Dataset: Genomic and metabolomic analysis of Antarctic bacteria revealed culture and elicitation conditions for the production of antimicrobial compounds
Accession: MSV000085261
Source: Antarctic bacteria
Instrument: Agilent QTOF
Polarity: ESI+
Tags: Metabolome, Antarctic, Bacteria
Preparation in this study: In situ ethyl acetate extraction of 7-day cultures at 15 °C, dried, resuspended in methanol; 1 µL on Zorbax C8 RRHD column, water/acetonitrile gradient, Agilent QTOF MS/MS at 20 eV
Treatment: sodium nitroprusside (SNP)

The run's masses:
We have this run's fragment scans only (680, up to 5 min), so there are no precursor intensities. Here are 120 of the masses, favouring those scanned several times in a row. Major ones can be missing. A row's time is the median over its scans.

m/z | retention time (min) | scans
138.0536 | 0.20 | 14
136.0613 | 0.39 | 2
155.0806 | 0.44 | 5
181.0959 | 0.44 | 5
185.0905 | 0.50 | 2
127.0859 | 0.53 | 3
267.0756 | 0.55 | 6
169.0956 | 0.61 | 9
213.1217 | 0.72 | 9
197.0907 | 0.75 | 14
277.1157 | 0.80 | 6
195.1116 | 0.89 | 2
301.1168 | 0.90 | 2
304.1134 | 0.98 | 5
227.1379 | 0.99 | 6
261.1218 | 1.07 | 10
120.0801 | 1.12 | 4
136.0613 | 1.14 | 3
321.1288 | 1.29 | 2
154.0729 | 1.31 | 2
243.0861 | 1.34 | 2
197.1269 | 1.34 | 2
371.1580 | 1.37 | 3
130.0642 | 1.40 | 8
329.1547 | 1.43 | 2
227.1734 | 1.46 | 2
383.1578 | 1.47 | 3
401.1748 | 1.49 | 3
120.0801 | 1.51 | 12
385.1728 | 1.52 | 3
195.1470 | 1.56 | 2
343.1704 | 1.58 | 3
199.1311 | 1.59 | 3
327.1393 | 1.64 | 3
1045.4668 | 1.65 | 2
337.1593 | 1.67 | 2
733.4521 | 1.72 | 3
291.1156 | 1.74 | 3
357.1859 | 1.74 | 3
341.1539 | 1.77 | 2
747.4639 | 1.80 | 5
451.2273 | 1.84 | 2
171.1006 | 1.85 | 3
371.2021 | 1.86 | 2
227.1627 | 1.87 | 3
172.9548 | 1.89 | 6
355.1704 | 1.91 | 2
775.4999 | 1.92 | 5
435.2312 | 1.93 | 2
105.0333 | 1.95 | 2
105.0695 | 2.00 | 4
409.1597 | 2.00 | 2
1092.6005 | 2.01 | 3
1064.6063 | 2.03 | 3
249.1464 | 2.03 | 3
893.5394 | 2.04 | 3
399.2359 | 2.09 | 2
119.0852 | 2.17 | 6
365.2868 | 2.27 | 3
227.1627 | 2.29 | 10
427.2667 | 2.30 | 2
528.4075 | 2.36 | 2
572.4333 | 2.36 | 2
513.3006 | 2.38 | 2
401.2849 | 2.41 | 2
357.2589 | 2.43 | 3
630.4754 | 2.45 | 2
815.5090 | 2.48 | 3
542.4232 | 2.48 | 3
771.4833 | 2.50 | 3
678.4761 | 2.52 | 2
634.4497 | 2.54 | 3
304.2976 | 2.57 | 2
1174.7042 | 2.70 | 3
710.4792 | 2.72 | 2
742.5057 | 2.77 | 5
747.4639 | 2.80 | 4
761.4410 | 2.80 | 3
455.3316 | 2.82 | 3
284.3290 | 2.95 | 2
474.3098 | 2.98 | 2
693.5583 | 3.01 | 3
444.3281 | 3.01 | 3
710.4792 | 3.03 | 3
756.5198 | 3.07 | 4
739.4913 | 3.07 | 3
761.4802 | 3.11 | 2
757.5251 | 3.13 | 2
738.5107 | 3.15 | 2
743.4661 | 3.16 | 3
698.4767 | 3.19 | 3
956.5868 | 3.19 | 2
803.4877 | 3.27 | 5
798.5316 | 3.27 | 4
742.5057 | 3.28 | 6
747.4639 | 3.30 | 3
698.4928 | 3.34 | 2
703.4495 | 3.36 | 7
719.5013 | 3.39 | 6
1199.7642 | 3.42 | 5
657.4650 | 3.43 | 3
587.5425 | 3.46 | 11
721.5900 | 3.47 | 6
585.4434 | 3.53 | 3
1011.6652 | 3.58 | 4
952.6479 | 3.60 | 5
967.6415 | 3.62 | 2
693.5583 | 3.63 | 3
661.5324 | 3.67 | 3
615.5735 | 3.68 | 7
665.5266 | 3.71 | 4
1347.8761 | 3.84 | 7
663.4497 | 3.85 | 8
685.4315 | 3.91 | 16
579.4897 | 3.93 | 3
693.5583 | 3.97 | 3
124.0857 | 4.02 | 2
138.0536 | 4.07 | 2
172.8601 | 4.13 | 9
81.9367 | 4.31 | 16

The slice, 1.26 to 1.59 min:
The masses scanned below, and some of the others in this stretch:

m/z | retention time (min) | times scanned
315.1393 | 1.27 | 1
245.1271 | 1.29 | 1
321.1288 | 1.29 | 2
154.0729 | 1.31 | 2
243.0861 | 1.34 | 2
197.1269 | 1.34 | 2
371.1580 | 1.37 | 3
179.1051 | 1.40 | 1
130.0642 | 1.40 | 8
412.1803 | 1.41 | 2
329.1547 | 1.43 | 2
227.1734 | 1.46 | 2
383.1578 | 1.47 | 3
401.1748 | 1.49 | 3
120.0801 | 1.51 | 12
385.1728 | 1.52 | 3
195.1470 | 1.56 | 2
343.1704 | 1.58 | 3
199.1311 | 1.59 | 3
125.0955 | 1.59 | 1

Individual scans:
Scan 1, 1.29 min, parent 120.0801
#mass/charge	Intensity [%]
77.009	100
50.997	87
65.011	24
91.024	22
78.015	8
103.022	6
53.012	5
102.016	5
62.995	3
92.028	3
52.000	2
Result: Tentative composition C8H10N+. This scan alone may not settle the call. Some main peaks are unassigned, so the spectrum may be mixed.

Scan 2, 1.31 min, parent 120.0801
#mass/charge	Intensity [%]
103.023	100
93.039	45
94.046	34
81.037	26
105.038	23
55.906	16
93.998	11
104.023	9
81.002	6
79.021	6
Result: Tentative composition C8H10N+. This scan alone may not settle the call.

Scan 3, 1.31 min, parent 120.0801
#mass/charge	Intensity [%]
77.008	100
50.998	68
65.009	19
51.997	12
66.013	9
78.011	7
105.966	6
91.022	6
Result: Tentative composition C8H10N+. This scan alone may not settle the call. Some main peaks are unassigned, so the spectrum may be mixed.

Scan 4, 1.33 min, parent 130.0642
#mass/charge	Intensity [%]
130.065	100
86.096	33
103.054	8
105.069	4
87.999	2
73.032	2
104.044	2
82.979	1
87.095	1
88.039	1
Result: Ion formula C9H8N+; adduct and structure open. This scan alone may not settle the call.

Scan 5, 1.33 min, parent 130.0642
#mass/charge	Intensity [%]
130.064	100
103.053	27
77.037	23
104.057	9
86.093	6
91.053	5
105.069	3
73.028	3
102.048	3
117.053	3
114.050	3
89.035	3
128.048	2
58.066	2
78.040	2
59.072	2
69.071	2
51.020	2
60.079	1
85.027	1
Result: Ion formula C9H8N+; adduct and structure open. This scan alone may not settle the call. Estimated probability 0.90.
Annotated peaks: 77.037 C6H5+ loss of C3H3N; 91.053 C7H7+ loss of C2HN; 103.053 C8H7+ loss of HCN; 130.064 C9H8N+ (precursor)

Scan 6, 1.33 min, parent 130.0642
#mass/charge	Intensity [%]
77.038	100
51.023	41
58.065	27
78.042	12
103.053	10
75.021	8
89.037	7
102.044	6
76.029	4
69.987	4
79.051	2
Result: Ion formula C9H8N+; adduct and structure open. This scan alone may not settle the call. Estimated probability 0.95.
Annotated peaks: 51.023 C4H3+ loss of C5H5N; 77.038 C6H5+ loss of C3H3N; 89.037 C7H5+ loss of C2H3N; 103.053 C8H7+ loss of HCN

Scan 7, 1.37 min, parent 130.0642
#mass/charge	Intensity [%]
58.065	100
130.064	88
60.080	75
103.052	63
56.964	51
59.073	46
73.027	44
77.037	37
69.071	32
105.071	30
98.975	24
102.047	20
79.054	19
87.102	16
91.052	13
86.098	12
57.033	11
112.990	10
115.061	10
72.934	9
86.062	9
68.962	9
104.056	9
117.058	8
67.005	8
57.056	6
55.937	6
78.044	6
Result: Ion formula C9H8N+; adduct and structure open. This scan alone may not settle the call. Some main peaks are unassigned, so the spectrum may be mixed.

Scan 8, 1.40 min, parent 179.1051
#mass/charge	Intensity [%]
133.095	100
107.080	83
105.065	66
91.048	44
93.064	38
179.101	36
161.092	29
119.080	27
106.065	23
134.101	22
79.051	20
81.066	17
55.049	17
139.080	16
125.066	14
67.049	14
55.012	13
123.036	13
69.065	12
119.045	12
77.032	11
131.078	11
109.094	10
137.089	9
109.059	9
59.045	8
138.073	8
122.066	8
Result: Tentative composition C11H15O2+. Some main peaks are unassigned, so the spectrum may be mixed.

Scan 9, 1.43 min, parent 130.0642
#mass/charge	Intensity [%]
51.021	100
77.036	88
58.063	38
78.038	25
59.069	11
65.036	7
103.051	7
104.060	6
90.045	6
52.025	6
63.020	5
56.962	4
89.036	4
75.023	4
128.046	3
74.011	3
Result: Ion formula C9H8N+; adduct and structure open. This scan alone may not settle the call. Some main peaks are unassigned, so the spectrum may be mixed.

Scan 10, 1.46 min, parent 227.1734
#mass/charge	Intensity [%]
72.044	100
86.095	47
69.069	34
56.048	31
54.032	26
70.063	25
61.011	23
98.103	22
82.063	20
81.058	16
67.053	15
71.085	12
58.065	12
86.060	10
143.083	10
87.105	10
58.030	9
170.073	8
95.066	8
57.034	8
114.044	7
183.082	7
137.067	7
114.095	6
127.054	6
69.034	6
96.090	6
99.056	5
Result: Ion C12H23N2O2+, likely [M+H]+ of C12H22N2O2; structure open. Estimated probability 0.78.
Annotated peaks: 54.032 C3H4N+; 56.048 C3H6N+; 57.034 C3H5O+; 58.065 C3H8N+; 67.053 C5H7+; 69.034 C4H5O+; 69.069 C5H9+; 71.085 C5H11+; 72.044 C3H6NO+; 86.060 C4H8NO+; 86.095 C5H12N+; 99.056 C4H7N2O+

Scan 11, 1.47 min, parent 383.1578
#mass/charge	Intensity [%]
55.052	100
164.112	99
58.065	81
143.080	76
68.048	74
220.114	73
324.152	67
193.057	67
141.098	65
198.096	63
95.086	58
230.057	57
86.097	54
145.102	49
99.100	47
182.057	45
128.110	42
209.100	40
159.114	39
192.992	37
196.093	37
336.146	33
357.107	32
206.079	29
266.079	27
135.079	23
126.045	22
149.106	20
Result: Low-mass fragments fit 95.086 C7H11+, 86.097 C5H12N+, 58.065 C3H8N+. Commonly read as 86.097 (leucine or isoleucine immonium), though other structures fit. No formula scored well. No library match.

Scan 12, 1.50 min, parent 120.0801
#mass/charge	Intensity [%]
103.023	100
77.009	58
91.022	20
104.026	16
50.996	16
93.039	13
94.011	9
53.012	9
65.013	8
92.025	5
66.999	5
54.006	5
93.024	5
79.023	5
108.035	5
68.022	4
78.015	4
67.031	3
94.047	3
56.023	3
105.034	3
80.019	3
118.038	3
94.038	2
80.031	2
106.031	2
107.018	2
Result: Tentative composition C8H10N+. Some main peaks are unassigned, so the spectrum may be mixed.

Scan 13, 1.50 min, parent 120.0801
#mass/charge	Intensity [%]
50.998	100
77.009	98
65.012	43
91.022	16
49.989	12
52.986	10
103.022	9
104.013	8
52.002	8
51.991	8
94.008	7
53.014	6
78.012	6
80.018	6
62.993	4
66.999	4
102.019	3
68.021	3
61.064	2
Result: Tentative composition C8H10N+. This scan alone may not settle the call. Some main peaks are unassigned, so the spectrum may be mixed.

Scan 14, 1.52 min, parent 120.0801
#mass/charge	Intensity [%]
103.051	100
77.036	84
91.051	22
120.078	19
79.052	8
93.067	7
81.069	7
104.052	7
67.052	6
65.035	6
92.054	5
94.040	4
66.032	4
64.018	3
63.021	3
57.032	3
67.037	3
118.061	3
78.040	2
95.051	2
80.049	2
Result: Ion formula C8H10N+; adduct and structure open. This scan alone may not settle the call.

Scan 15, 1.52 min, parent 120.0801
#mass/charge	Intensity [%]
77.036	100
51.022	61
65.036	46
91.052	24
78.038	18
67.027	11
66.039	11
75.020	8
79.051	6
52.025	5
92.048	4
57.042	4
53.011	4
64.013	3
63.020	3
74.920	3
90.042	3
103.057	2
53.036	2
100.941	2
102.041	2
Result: Ion formula C8H10N+; adduct and structure open. This scan alone may not settle the call. Some main peaks are unassigned, so the spectrum may be mixed.

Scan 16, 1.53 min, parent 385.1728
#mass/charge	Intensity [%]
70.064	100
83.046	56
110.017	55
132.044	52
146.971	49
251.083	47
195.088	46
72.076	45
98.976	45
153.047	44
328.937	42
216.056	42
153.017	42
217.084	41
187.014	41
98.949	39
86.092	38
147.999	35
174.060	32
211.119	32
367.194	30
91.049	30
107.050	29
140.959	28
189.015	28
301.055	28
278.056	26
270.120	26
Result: Low-mass fragments fit 70.064 C4H8N+. Commonly read as 70.064 (proline immonium), though other structures fit. No formula scored well. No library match.

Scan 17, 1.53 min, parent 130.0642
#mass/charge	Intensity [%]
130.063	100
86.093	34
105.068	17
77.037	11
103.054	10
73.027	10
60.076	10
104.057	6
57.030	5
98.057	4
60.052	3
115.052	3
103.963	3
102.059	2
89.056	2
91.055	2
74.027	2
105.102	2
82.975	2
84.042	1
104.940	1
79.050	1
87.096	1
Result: Losses from the precursor: HCN to 103.054. Low-mass fragments fit 91.055 C7H7+. No formula scored well. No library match.

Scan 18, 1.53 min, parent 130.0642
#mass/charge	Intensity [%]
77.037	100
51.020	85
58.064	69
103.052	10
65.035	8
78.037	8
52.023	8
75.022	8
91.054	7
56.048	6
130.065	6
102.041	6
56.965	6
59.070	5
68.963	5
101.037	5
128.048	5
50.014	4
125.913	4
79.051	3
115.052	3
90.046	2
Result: Ion formula C9H8N+; adduct and structure open. This scan alone may not settle the call. Some main peaks are unassigned, so the spectrum may be mixed.

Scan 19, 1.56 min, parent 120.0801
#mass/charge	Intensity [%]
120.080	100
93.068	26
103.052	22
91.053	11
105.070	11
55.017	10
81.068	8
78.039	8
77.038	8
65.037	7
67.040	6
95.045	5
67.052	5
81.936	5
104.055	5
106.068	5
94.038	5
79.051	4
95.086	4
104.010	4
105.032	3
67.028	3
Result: Ion formula C8H10N+; adduct and structure open.

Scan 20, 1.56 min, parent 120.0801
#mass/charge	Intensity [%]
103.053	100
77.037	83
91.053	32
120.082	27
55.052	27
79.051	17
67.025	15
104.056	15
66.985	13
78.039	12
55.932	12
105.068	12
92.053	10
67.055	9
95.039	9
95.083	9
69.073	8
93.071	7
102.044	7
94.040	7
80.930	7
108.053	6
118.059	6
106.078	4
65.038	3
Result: Ion formula C8H10N+; adduct and structure open. This scan alone may not settle the call. Estimated probability 0.98.
Annotated peaks: 67.055 C5H7+ loss of C3H3N; 77.037 C6H5+ loss of C2H5N; 91.053 C7H7+ loss of CH3N; 93.071 C7H9+ loss of HCN; 103.053 C8H7+ loss of NH3; 120.082 C8H10N+ (precursor)

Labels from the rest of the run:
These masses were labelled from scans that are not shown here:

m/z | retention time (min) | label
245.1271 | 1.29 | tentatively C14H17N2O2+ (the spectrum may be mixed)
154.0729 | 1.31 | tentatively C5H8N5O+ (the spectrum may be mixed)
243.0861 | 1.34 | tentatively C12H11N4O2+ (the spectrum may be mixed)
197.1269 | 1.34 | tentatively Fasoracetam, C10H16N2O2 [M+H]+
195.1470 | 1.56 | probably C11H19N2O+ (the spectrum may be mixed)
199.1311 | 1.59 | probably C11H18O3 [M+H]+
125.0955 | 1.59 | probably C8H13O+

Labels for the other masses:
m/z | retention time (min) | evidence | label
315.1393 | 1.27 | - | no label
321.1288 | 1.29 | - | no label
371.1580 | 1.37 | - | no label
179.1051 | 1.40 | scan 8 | tentatively C11H15O2+ (the spectrum may be mixed)
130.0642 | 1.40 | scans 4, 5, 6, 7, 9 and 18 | probably C9H8N+
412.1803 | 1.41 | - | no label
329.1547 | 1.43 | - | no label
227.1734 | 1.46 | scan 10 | probably C12H22N2O2 [M+H]+
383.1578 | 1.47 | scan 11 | no label
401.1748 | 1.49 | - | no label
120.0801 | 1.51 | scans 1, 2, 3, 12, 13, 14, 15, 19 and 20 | tentatively C8H10N+ (the spectrum may be mixed)
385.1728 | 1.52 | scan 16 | no label
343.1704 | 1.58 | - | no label